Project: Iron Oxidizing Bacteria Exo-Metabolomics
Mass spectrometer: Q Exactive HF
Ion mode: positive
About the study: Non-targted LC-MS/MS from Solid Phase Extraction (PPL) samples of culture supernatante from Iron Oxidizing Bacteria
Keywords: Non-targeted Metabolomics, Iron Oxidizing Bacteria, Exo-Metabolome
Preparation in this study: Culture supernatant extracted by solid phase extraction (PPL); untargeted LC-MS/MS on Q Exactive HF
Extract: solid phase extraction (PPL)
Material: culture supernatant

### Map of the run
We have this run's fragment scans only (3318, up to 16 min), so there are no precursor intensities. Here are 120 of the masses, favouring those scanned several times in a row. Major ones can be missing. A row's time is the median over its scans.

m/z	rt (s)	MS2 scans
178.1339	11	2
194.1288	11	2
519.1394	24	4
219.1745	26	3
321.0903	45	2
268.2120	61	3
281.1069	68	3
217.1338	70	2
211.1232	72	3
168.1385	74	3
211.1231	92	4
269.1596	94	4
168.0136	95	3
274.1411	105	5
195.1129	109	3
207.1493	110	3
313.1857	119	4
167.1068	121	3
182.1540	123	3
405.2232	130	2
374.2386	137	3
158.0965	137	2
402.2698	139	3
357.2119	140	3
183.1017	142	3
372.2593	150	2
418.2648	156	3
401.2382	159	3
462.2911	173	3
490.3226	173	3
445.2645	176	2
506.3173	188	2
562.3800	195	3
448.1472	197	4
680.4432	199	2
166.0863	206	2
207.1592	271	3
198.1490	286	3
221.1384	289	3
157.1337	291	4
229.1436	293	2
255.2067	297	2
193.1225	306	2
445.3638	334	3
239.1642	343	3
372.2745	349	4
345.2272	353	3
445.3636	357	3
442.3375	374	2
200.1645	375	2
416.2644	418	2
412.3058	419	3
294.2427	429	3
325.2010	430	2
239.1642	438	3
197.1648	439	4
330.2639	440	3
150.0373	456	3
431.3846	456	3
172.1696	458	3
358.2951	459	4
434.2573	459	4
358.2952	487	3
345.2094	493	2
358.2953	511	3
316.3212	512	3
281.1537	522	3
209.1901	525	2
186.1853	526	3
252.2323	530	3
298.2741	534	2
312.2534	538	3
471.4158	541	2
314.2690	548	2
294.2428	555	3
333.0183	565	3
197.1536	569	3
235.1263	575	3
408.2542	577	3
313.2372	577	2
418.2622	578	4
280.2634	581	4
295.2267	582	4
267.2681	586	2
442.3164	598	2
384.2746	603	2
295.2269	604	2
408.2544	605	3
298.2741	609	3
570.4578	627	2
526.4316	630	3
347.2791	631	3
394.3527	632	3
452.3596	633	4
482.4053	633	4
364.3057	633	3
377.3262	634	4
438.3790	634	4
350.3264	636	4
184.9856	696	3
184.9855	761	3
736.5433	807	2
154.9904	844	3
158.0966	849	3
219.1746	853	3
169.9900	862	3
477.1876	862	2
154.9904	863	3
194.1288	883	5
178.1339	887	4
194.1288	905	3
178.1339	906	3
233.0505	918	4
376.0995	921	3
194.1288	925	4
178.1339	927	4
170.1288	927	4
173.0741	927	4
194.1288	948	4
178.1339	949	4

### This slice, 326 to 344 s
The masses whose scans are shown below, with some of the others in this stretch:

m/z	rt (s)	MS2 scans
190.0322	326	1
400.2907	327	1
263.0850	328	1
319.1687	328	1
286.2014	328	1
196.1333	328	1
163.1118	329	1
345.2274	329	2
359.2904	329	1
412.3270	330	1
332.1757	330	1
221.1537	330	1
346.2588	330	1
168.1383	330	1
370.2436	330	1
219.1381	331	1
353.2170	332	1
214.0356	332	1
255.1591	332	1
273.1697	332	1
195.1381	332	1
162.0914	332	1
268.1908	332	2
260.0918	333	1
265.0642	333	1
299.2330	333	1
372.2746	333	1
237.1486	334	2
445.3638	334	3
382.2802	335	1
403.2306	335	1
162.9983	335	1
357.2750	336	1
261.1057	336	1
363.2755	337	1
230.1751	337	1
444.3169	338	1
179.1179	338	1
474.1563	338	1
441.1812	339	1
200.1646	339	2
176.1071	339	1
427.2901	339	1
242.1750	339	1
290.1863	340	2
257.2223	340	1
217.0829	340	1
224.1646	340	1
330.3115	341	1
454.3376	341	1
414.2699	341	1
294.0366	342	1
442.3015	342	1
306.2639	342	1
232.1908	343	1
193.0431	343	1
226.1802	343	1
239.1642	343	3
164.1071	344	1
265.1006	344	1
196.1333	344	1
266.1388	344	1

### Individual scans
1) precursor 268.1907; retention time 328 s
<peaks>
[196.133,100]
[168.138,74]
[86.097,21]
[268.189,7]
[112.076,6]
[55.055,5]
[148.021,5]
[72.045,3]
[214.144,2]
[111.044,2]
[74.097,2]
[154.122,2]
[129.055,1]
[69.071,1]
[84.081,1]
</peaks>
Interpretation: The ion is C15H26NO3+. (p = 0.99).
Assigned peaks: 55.055 C4H7+; 86.097 C5H12N+; 112.076 C6H10NO+; 168.138 C10H18NO+; 196.133 C11H18NO2+; 268.189 C15H26NO3+ precursor

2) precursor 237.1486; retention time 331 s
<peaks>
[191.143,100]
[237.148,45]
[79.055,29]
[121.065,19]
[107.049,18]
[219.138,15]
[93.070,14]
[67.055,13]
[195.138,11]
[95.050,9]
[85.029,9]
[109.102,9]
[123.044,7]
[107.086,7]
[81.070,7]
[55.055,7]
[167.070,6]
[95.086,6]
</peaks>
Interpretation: The ion is C14H21O3+. (p = 1.00).
Assigned peaks: 55.055 C4H7+; 67.055 C5H7+; 79.055 C6H7+; 81.070 C6H9+; 85.029 C4H5O2+; 93.070 C7H9+; 95.050 C6H7O+; 95.086 C7H11+; 107.049 C7H7O+; 107.086 C8H11+; 109.102 C8H13+; 121.065 C8H9O+; 123.044 C7H7O2+; 167.070 C9H11O3+; 191.143 C13H19O+; 195.138 C12H19O2+; 219.138 C14H19O2+; 237.148 C14H21O3+ precursor

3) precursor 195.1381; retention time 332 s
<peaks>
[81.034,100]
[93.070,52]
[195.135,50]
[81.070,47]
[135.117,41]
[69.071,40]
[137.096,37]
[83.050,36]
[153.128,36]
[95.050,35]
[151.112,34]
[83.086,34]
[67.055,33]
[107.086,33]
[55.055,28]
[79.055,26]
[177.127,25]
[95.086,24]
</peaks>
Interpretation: The ion is C12H19O2+. (p = 1.00).
Assigned peaks: 55.055 C4H7+; 67.055 C5H7+; 69.071 C5H9+; 79.055 C6H7+; 81.034 C5H5O+; 81.070 C6H9+; 83.050 C5H7O+; 83.086 C6H11+; 93.070 C7H9+; 95.050 C6H7O+; 95.086 C7H11+; 107.086 C8H11+; 135.117 C10H15+; 137.096 C9H13O+; 151.112 C10H15O+; 153.128 C10H17O+; 177.127 C12H17O+

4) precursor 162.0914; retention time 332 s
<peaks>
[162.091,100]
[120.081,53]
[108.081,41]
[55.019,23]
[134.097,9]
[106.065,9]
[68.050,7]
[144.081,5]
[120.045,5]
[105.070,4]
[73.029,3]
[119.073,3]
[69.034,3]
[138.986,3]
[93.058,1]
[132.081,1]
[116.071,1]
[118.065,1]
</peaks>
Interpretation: Likely formula C10H11NO ([M+H]+, ion C10H12NO+). (p = 0.74).
Structure candidates for C10H11NO [M+H]+, most likely first: N-methyl-N-phenylprop-2-enamide, C=CC(=O)N(C)c1ccccc1 (0.39); something else (0.61)
Assigned peaks: 55.019 C3H3O+; 68.050 C4H6N+; 69.034 C4H5O+; 105.070 C8H9+; 106.065 C7H8N+; 108.081 C7H10N+; 120.045 C7H6NO+; 120.081 C8H10N+; 134.097 C9H12N+; 144.081 C10H10N+; 162.091 C10H12NO+ precursor

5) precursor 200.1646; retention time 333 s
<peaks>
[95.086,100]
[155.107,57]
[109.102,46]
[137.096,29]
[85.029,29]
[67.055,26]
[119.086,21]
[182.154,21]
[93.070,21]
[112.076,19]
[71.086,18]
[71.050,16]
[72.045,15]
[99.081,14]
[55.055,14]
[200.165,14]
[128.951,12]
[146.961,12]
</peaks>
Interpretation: The ion is C11H22NO2+. (p = 0.98).
Assigned peaks: 55.055 C4H7+; 67.055 C5H7+; 71.050 C4H7O+; 71.086 C5H11+; 72.045 C3H6NO+; 85.029 C4H5O2+; 93.070 C7H9+; 95.086 C7H11+; 99.081 C6H11O+; 109.102 C8H13+; 112.076 C6H10NO+; 119.086 C9H11+; 137.096 C9H13O+; 155.107 C9H15O2+; 182.154 C11H20NO+; 200.165 C11H22NO2+ precursor

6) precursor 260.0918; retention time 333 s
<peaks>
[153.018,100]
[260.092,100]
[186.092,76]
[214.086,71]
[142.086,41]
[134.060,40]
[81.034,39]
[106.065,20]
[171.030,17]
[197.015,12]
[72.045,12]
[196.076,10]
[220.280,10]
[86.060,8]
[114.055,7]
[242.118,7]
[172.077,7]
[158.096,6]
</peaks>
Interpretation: Likely formula C14H13NO4 ([M+H]+, ion C14H14NO4+). (p = 0.96). Class: Benzene and substituted derivatives.
Structure candidates for C14H13NO4 [M+H]+, most likely first: 2-[5-[(4-methylphenyl)carbamoyl]furan-2-yl]acetic acid, Cc1ccc(NC(=O)c2ccc(CC(=O)O)o2)cc1 (0.15); 3,4,5-trihydroxy-N-(4-methylphenyl)benzamide, Cc1ccc(NC(=O)c2cc(O)c(O)c(O)c2)cc1 (0.06); something else (0.79)
Assigned peaks: 72.045 C3H6NO+; 81.034 C5H5O+; 86.060 C4H8NO+; 106.065 C7H8N+; 114.055 C5H8NO2+; 134.060 C8H8NO+; 153.018 C7H5O4+; 158.096 C11H12N+; 172.077 C11H10NO+; 186.092 C12H12NO+; 196.076 C13H10NO+; 214.086 C13H12NO2+; 260.092 C14H14NO4+ precursor

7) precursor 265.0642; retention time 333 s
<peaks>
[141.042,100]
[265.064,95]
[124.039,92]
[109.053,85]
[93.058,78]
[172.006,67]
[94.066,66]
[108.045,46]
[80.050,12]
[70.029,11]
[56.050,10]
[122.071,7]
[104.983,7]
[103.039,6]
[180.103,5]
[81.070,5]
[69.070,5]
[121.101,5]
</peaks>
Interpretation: Tentatively 3-amino-4-hydroxy-N-phenylbenzenesulfonamide, Nc1cc(S(=O)(=O)Nc2ccccc2)ccc1O or a related isomer (C12H12N2O3S, [M+H]+). (p = 0.51). Class: Benzene and substituted derivatives.
Structure candidates for C12H12N2O3S [M+H]+, most likely first: 3-amino-4-hydroxy-N-phenylbenzenesulfonamide, Nc1cc(S(=O)(=O)Nc2ccccc2)ccc1O (0.15); 4-amino-3-hydroxy-N-phenylbenzenesulfonamide, Nc1ccc(S(=O)(=O)Nc2ccccc2)cc1O (0.05); something else (0.80)
Assigned peaks: 56.050 C3H6N+; 69.070 C5H9+; 70.029 C3H4NO+; 80.050 C5H6N+; 81.070 C6H9+; 93.058 C6H7N+•; 94.066 C6H8N+; 103.039 C4H7O3+; 108.045 C6H6NO+; 109.053 C6H7NO+•; 121.101 C9H13+; 124.039 C6H6NO2+; 141.042 C6H7NO3+•; 172.006 C6H6NO3S+; 265.064 C12H13N2O3S+ precursor

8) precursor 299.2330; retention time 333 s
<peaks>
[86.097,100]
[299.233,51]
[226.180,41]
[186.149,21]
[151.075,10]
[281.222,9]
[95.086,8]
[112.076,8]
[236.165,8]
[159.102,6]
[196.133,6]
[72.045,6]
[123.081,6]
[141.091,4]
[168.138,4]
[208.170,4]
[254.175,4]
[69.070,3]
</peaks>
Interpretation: Likely formula C16H30N2O3 ([M+H]+, ion C16H31N2O3+). (p = 0.71).
Assigned peaks: 72.045 C3H6NO+; 86.097 C5H12N+; 95.086 C7H11+; 112.076 C6H10NO+; 123.081 C8H11O+; 141.091 C8H13O2+; 151.075 C9H11O2+; 159.102 C8H15O3+; 168.138 C10H18NO+; 186.149 C10H20NO2+; 196.133 C11H18NO2+; 208.170 C13H22NO+; 226.180 C13H24NO2+; 236.165 C14H22NO2+; 281.222 C16H29N2O2+; 299.233 C16H31N2O3+ precursor

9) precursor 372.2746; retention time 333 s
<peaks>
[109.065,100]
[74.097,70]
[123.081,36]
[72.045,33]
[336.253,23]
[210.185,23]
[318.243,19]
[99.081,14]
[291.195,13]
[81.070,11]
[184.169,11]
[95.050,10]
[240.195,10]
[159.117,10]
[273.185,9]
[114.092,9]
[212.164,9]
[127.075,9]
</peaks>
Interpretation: Likely formula C20H37NO5 ([M+H]+, ion C20H38NO5+). (p = 0.90).
Assigned peaks: 72.045 C3H6NO+; 74.097 C4H12N+; 81.070 C6H9+; 95.050 C6H7O+; 99.081 C6H11O+; 109.065 C7H9O+; 114.092 C6H12NO+; 123.081 C8H11O+; 127.075 C7H11O2+; 159.117 C12H15+; 184.169 C11H22NO+; 210.185 C13H24NO+; 212.164 C12H22NO2+

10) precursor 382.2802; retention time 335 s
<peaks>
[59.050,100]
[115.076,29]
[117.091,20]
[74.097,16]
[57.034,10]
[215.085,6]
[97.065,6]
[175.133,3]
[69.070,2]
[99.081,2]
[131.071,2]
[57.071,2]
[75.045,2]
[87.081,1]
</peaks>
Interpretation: Likely formula C18H36O7 ([M+NH4]+, ion C18H40NO7+). (p = 0.97). Class: Organooxygen compounds.
Assigned peaks: 57.034 C3H5O+; 59.050 C3H7O+; 97.065 C6H9O+; 115.076 C6H11O2+; 117.091 C6H13O2+

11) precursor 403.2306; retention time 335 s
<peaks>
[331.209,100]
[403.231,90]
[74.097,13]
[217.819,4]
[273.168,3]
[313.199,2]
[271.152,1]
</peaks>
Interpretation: Best ion formula, uncertain: C18H36NaO8+. (p = 0.57).
Assigned peaks: 331.209 C15H32NaO6+; 403.231 C18H36NaO8+ precursor

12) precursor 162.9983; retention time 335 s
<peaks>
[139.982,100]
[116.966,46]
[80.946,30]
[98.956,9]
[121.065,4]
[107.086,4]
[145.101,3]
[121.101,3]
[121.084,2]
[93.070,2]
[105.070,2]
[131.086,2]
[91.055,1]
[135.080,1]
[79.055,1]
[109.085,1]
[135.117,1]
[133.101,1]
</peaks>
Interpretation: Likely inorganic or metal-containing ion. (p = 0.80)

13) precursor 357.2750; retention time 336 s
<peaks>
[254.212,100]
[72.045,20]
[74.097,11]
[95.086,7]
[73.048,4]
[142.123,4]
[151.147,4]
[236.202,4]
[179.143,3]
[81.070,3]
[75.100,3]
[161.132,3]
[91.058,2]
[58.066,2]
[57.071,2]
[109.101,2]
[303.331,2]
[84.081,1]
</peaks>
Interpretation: Best ion formula, uncertain: C19H37N2O4+. (p = 0.71).
Assigned peaks: 72.045 C3H6NO+; 74.097 C4H12N+; 95.086 C7H11+; 254.212 C15H28NO2+

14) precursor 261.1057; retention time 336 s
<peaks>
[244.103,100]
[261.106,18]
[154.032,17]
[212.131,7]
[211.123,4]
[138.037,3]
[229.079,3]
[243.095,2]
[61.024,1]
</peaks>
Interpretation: Best ion formula, uncertain: C14H17N2OS+. (p = 0.67).
Structure candidates for C14H16N2OS [M+H]+, most likely first: 4-(4-amino-3-methylphenyl)sulfinyl-2-methylaniline, Cc1cc(S(=O)c2ccc(N)c(C)c2)ccc1N (0.39); N-methyl-4-[4-(methylamino)phenyl]sulfinylaniline, CNc1ccc(S(=O)c2ccc(NC)cc2)cc1 (0.11); 4-(4-amino-2-methylphenyl)sulfinyl-3-methylaniline, Cc1cc(N)ccc1S(=O)c1ccc(N)cc1C (0.05); something else (0.45)
Assigned peaks: 154.032 C7H8NOS+; 244.103 C14H16N2S+•; 261.106 C14H17N2OS+ precursor

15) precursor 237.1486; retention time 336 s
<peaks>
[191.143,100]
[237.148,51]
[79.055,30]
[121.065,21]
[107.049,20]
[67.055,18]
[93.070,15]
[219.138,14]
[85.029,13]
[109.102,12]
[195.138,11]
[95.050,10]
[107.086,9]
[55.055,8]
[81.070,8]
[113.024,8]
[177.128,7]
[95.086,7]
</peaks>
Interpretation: The ion is C14H21O3+. (p = 1.00).
Assigned peaks: 55.055 C4H7+; 67.055 C5H7+; 79.055 C6H7+; 81.070 C6H9+; 85.029 C4H5O2+; 93.070 C7H9+; 95.050 C6H7O+; 95.086 C7H11+; 107.049 C7H7O+; 107.086 C8H11+; 109.102 C8H13+; 113.024 C5H5O3+; 121.065 C8H9O+; 177.128 C12H17O+; 191.143 C13H19O+; 195.138 C12H19O2+; 219.138 C14H19O2+; 237.148 C14H21O3+ precursor

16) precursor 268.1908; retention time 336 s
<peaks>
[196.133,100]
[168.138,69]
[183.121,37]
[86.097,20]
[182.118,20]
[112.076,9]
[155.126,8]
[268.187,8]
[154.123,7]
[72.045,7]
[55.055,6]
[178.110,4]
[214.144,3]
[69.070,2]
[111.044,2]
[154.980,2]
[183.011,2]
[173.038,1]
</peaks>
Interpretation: The ion is C15H26NO3+. (p = 0.99).
Assigned peaks: 55.055 C4H7+; 72.045 C3H6NO+; 86.097 C5H12N+; 112.076 C6H10NO+; 154.123 C9H16NO+; 168.138 C10H18NO+; 182.118 C10H16NO2+; 196.133 C11H18NO2+

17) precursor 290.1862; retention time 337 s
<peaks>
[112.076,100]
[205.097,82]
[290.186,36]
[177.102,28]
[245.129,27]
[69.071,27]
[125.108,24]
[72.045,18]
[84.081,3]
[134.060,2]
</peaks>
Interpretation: Precursor ion composition C16H24N3O2+; no structure assigned.
Assigned peaks: 69.071 C5H9+; 72.045 C3H6NO+; 112.076 C6H10NO+; 125.108 C7H13N2+; 177.102 C10H13N2O+; 205.097 C11H13N2O2+; 245.129 C14H17N2O2+; 290.186 C16H24N3O2+ precursor

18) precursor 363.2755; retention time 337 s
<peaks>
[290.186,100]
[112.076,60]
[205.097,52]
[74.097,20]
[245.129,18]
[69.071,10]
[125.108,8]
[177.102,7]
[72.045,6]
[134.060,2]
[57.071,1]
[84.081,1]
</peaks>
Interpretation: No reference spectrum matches. No formula scored well. Small ions: 125.108 C7H13N2+, 112.076 C6H10NO+, 74.097 C4H12N+, 72.045 C3H6NO+, 69.071 C5H9+.

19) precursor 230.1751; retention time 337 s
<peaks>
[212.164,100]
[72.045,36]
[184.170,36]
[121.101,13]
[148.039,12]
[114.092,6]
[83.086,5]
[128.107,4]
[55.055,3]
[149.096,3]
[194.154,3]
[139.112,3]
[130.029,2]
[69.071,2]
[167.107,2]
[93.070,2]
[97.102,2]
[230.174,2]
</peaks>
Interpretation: Likely formula C12H23NO3 ([M+H]+, ion C12H24NO3+). (p = 0.96). Class: Fatty Acyls.
Structure candidates for C12H23NO3 [M+H]+, most likely first: 10-(dimethylamino)-10-oxodecanoic acid, CN(C)C(=O)CCCCCCCCC(=O)O (in silico) (0.20); something else (0.80)
Assigned peaks: 72.045 C3H6NO+; 83.086 C6H11+; 114.092 C6H12NO+; 121.101 C9H13+; 128.107 C7H14NO+; 184.170 C11H22NO+; 212.164 C12H22NO2+; 230.174 C12H24NO3+ precursor

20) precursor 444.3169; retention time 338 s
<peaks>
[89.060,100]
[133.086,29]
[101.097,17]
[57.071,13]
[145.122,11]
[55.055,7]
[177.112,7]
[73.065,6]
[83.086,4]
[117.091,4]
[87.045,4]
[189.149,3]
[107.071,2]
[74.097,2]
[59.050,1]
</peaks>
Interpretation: [M+NH4]+ of C20H42O9; best candidate, uncertain: CCCCOCCOCCOCCOCCOCCOCCOCCOCCO. (p = 0.64). Class: Organooxygen compounds.
Structure candidates for C20H42O9 [M+NH4]+, most likely first: CCCCOCCOCCOCCOCCOCCOCCOCCOCCO (0.64); something else (0.36)
Assigned peaks: 55.055 C4H7+; 57.071 C4H9+; 73.065 C4H9O+; 83.086 C6H11+; 89.060 C4H9O2+; 101.097 C6H13O+; 133.086 C6H13O3+; 145.122 C8H17O2+; 177.112 C8H17O4+

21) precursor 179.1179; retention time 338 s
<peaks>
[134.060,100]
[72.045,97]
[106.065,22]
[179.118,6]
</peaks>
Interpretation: The ion is C10H15N2O+. (p = 0.99). Class: Benzene and substituted derivatives.
Assigned peaks: 72.045 C3H6NO+; 106.065 C7H8N+; 134.060 C8H8NO+; 179.118 C10H15N2O+ precursor

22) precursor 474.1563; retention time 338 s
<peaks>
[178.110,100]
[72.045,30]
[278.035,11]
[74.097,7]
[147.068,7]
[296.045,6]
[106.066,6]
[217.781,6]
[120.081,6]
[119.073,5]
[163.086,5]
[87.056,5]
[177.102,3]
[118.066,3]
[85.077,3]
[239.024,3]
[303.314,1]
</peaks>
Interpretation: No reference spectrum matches. Candidate ion formulas, none certain: C28H20N5O3+ 0.13. Small ions: 120.081 C8H10N+, 106.066 C7H8N+, 87.056 C3H7N2O+, 74.097 C4H12N+, 72.045 C3H6NO+.

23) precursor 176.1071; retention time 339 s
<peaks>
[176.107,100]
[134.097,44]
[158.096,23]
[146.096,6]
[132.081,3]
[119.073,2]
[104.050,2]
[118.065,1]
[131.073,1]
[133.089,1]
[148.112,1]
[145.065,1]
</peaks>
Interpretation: Likely formula C11H13NO ([M+H]+, ion C11H14NO+). (p = 0.90).
Assigned peaks: 132.081 C9H10N+; 134.097 C9H12N+; 146.096 C10H12N+; 158.096 C11H12N+; 176.107 C11H14NO+ precursor

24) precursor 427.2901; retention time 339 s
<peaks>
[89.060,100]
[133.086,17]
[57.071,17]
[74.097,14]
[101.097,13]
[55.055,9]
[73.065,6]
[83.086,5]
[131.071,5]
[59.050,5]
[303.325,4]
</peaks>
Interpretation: Elutes with scan 20, and together they fit one molecule, C20H42O9, as [M+NH4]+ there and [M+H]+ here. That would make the ion C20H43O9+.
Structure candidates for C20H42O9 [M+H]+, most likely first: CCCCOCCOCCOCCOCCOCCOCCOCCOCCO (0.48); something else (0.52)
Assigned peaks: 55.055 C4H7+; 57.071 C4H9+; 59.050 C3H7O+; 73.065 C4H9O+; 83.086 C6H11+; 89.060 C4H9O2+; 101.097 C6H13O+; 131.071 C6H11O3+; 133.086 C6H13O3+

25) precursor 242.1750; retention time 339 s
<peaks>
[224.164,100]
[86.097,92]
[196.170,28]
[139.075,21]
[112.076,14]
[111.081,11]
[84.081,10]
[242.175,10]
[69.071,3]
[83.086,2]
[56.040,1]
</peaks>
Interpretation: Likely formula C13H23NO3 ([M+H]+, ion C13H24NO3+). (p = 0.98).
Structure candidates for C13H23NO3 [M+H]+, most likely first: O=C(O)CCCCCCC(=O)N1CCCCC1 (in silico) (0.19); something else (0.81)
Assigned peaks: 84.081 C5H10N+; 86.097 C5H12N+; 111.081 C7H11O+; 112.076 C6H10NO+; 139.075 C8H11O2+; 196.170 C12H22NO+; 224.164 C13H22NO2+; 242.175 C13H24NO3+ precursor

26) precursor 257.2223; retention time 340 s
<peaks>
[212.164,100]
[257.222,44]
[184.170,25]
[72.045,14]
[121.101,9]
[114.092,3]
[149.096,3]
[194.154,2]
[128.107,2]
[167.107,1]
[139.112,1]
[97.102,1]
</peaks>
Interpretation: Likely formula C14H28N2O2 ([M+H]+, ion C14H29N2O2+). (p = 0.89). Class: Fatty Acyls.
Structure candidates for C14H28N2O2 [M+H]+, most likely first: N,N,N',N'-tetramethyldecanediamide, CN(C)C(=O)CCCCCCCCC(=O)N(C)C (0.46); something else (0.54)
Assigned peaks: 72.045 C3H6NO+; 121.101 C9H13+; 184.170 C11H22NO+; 212.164 C12H22NO2+; 257.222 C14H29N2O2+ precursor

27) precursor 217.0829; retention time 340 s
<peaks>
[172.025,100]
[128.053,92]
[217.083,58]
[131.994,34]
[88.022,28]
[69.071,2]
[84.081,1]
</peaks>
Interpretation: Likely formula C9H16N2S2 ([M+H]+, ion C9H17N2S2+). (p = 1.00).
Structure candidates for C9H16N2S2 [M+H]+, most likely first: CN(C)C(=S)C(=S)N1CCCCC1 (in silico) (0.10); something else (0.90)
Assigned peaks: 88.022 C3H6NS+; 128.053 C6H10NS+; 131.994 C4H6NS2+; 172.025 C7H10NS2+; 217.083 C9H17N2S2+ precursor

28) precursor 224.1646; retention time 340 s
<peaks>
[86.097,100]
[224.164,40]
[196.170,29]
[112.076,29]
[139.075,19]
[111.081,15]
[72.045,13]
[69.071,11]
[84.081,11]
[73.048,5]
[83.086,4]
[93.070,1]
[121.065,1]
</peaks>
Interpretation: Comes out with scan 25, and the two masses fit one molecule, C13H23NO3, as [M+H]+ there and [M+H-H2O]+ here. That would make the ion C13H22NO2+.
Assigned peaks: 69.071 C5H9+; 72.045 C3H6NO+; 83.086 C6H11+; 84.081 C5H10N+; 86.097 C5H12N+; 111.081 C7H11O+; 112.076 C6H10NO+; 139.075 C8H11O2+; 196.170 C12H22NO+; 224.164 C13H22NO2+ precursor

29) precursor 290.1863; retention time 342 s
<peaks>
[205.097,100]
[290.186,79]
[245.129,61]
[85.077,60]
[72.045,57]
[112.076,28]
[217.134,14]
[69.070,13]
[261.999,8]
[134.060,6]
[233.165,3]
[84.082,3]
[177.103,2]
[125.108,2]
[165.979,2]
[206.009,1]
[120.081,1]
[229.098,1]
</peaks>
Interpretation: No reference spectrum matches. Candidate ion formulas, none certain: C16H24N3O2+ 0.68. Assuming C16H24N3O2+: peaks explained: 245.129 C14H17N2O2+, 217.134 C13H17N2O+, 205.097 C11H13N2O2+, 134.060 C8H8NO+, 112.076 C6H10NO+, 85.077 C4H9N2+, 72.045 C3H6NO+, 69.070 C5H9+. Mass differences fit C2H7N to 245.129.

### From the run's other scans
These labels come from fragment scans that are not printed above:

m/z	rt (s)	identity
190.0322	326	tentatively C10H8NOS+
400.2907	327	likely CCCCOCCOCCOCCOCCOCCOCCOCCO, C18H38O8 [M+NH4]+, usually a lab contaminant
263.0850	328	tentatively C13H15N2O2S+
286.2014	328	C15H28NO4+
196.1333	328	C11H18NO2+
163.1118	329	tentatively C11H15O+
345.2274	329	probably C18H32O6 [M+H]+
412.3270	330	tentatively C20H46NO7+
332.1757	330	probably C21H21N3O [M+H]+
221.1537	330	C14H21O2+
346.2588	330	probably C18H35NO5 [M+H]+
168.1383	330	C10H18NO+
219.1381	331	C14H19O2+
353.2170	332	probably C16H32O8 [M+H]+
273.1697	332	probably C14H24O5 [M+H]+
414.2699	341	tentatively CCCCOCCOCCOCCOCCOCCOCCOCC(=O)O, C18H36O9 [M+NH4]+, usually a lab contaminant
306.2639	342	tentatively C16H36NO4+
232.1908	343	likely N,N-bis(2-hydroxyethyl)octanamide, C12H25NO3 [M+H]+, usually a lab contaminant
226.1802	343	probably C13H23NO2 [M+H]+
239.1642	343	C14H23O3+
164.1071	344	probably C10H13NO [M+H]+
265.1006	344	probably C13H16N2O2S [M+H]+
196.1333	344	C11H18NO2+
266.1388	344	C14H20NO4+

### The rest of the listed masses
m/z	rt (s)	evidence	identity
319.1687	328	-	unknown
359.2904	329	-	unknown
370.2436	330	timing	probably [M+NH4]+ of the molecule that gives 353.2170 (C16H32O8)
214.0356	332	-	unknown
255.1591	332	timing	probably [M+H-H2O]+ of the molecule that gives 273.1697 (C14H24O5)
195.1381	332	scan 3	C12H19O2+
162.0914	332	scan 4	probably C10H11NO [M+H]+
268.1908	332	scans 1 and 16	C15H26NO3+
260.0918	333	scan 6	probably C14H13NO4 [M+H]+
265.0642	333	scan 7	tentatively 3-amino-4-hydroxy-N-phenylbenzenesulfonamide or an isomer, C12H12N2O3S [M+H]+
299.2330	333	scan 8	probably C16H30N2O3 [M+H]+
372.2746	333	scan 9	probably C20H37NO5 [M+H]+
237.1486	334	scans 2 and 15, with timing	probably [M+H-2H2O]+ of the molecule that gives 273.1697 (C14H24O5)
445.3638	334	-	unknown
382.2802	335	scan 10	probably C18H36O7 [M+NH4]+
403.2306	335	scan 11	tentatively C18H36NaO8+
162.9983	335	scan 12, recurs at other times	probably an inorganic or metal-containing ion (perhaps background, or a peak's tail)
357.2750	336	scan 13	tentatively C19H37N2O4+
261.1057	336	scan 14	tentatively C14H17N2OS+
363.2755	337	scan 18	unknown
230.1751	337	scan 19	probably C12H23NO3 [M+H]+
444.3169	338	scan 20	tentatively CCCCOCCOCCOCCOCCOCCOCCOCCOCCO, C20H42O9 [M+NH4]+, usually a lab contaminant
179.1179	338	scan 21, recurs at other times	C10H15N2O+ (perhaps background, or a peak's tail)
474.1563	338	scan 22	unknown
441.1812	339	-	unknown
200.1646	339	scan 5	C11H22NO2+
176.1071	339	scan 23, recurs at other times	probably C11H13NO [M+H]+ (perhaps background, or a peak's tail)
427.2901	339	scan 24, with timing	probably [M+H]+ of the molecule that gives 444.3169 (tentatively CCCCOCCOCCOCCOCCOCCOCCOCCOCCO), usually a lab contaminant
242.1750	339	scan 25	probably C13H23NO3 [M+H]+
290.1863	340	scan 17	C16H24N3O2+
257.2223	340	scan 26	probably C14H28N2O2 [M+H]+
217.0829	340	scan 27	probably C9H16N2S2 [M+H]+
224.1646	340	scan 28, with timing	probably [M+H-H2O]+ of the molecule that gives 242.1750 (C13H23NO3)
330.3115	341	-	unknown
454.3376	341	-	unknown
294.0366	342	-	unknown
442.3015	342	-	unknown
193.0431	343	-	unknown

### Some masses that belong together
- At 332 s, 2 masses probably come from one molecule, C16H32O8: 353.2170 [M+H]+ and 370.2436 [M+NH4]+.
- At 332 s, 3 masses probably come from one molecule, C14H24O5: 273.1697 [M+H]+, 255.1591 [M+H-H2O]+ and 237.1486 [M+H-2H2O]+.
- At 338 s, 2 masses probably come from one molecule, tentatively CCCCOCCOCCOCCOCCOCCOCCOCCOCCO (C20H42O9), usually a lab contaminant: 444.3169 [M+NH4]+ and 427.2901 [M+H]+.
- At 339 s, 2 masses probably come from one molecule, C13H23NO3: 242.1750 [M+H]+ and 224.1646 [M+H-H2O]+.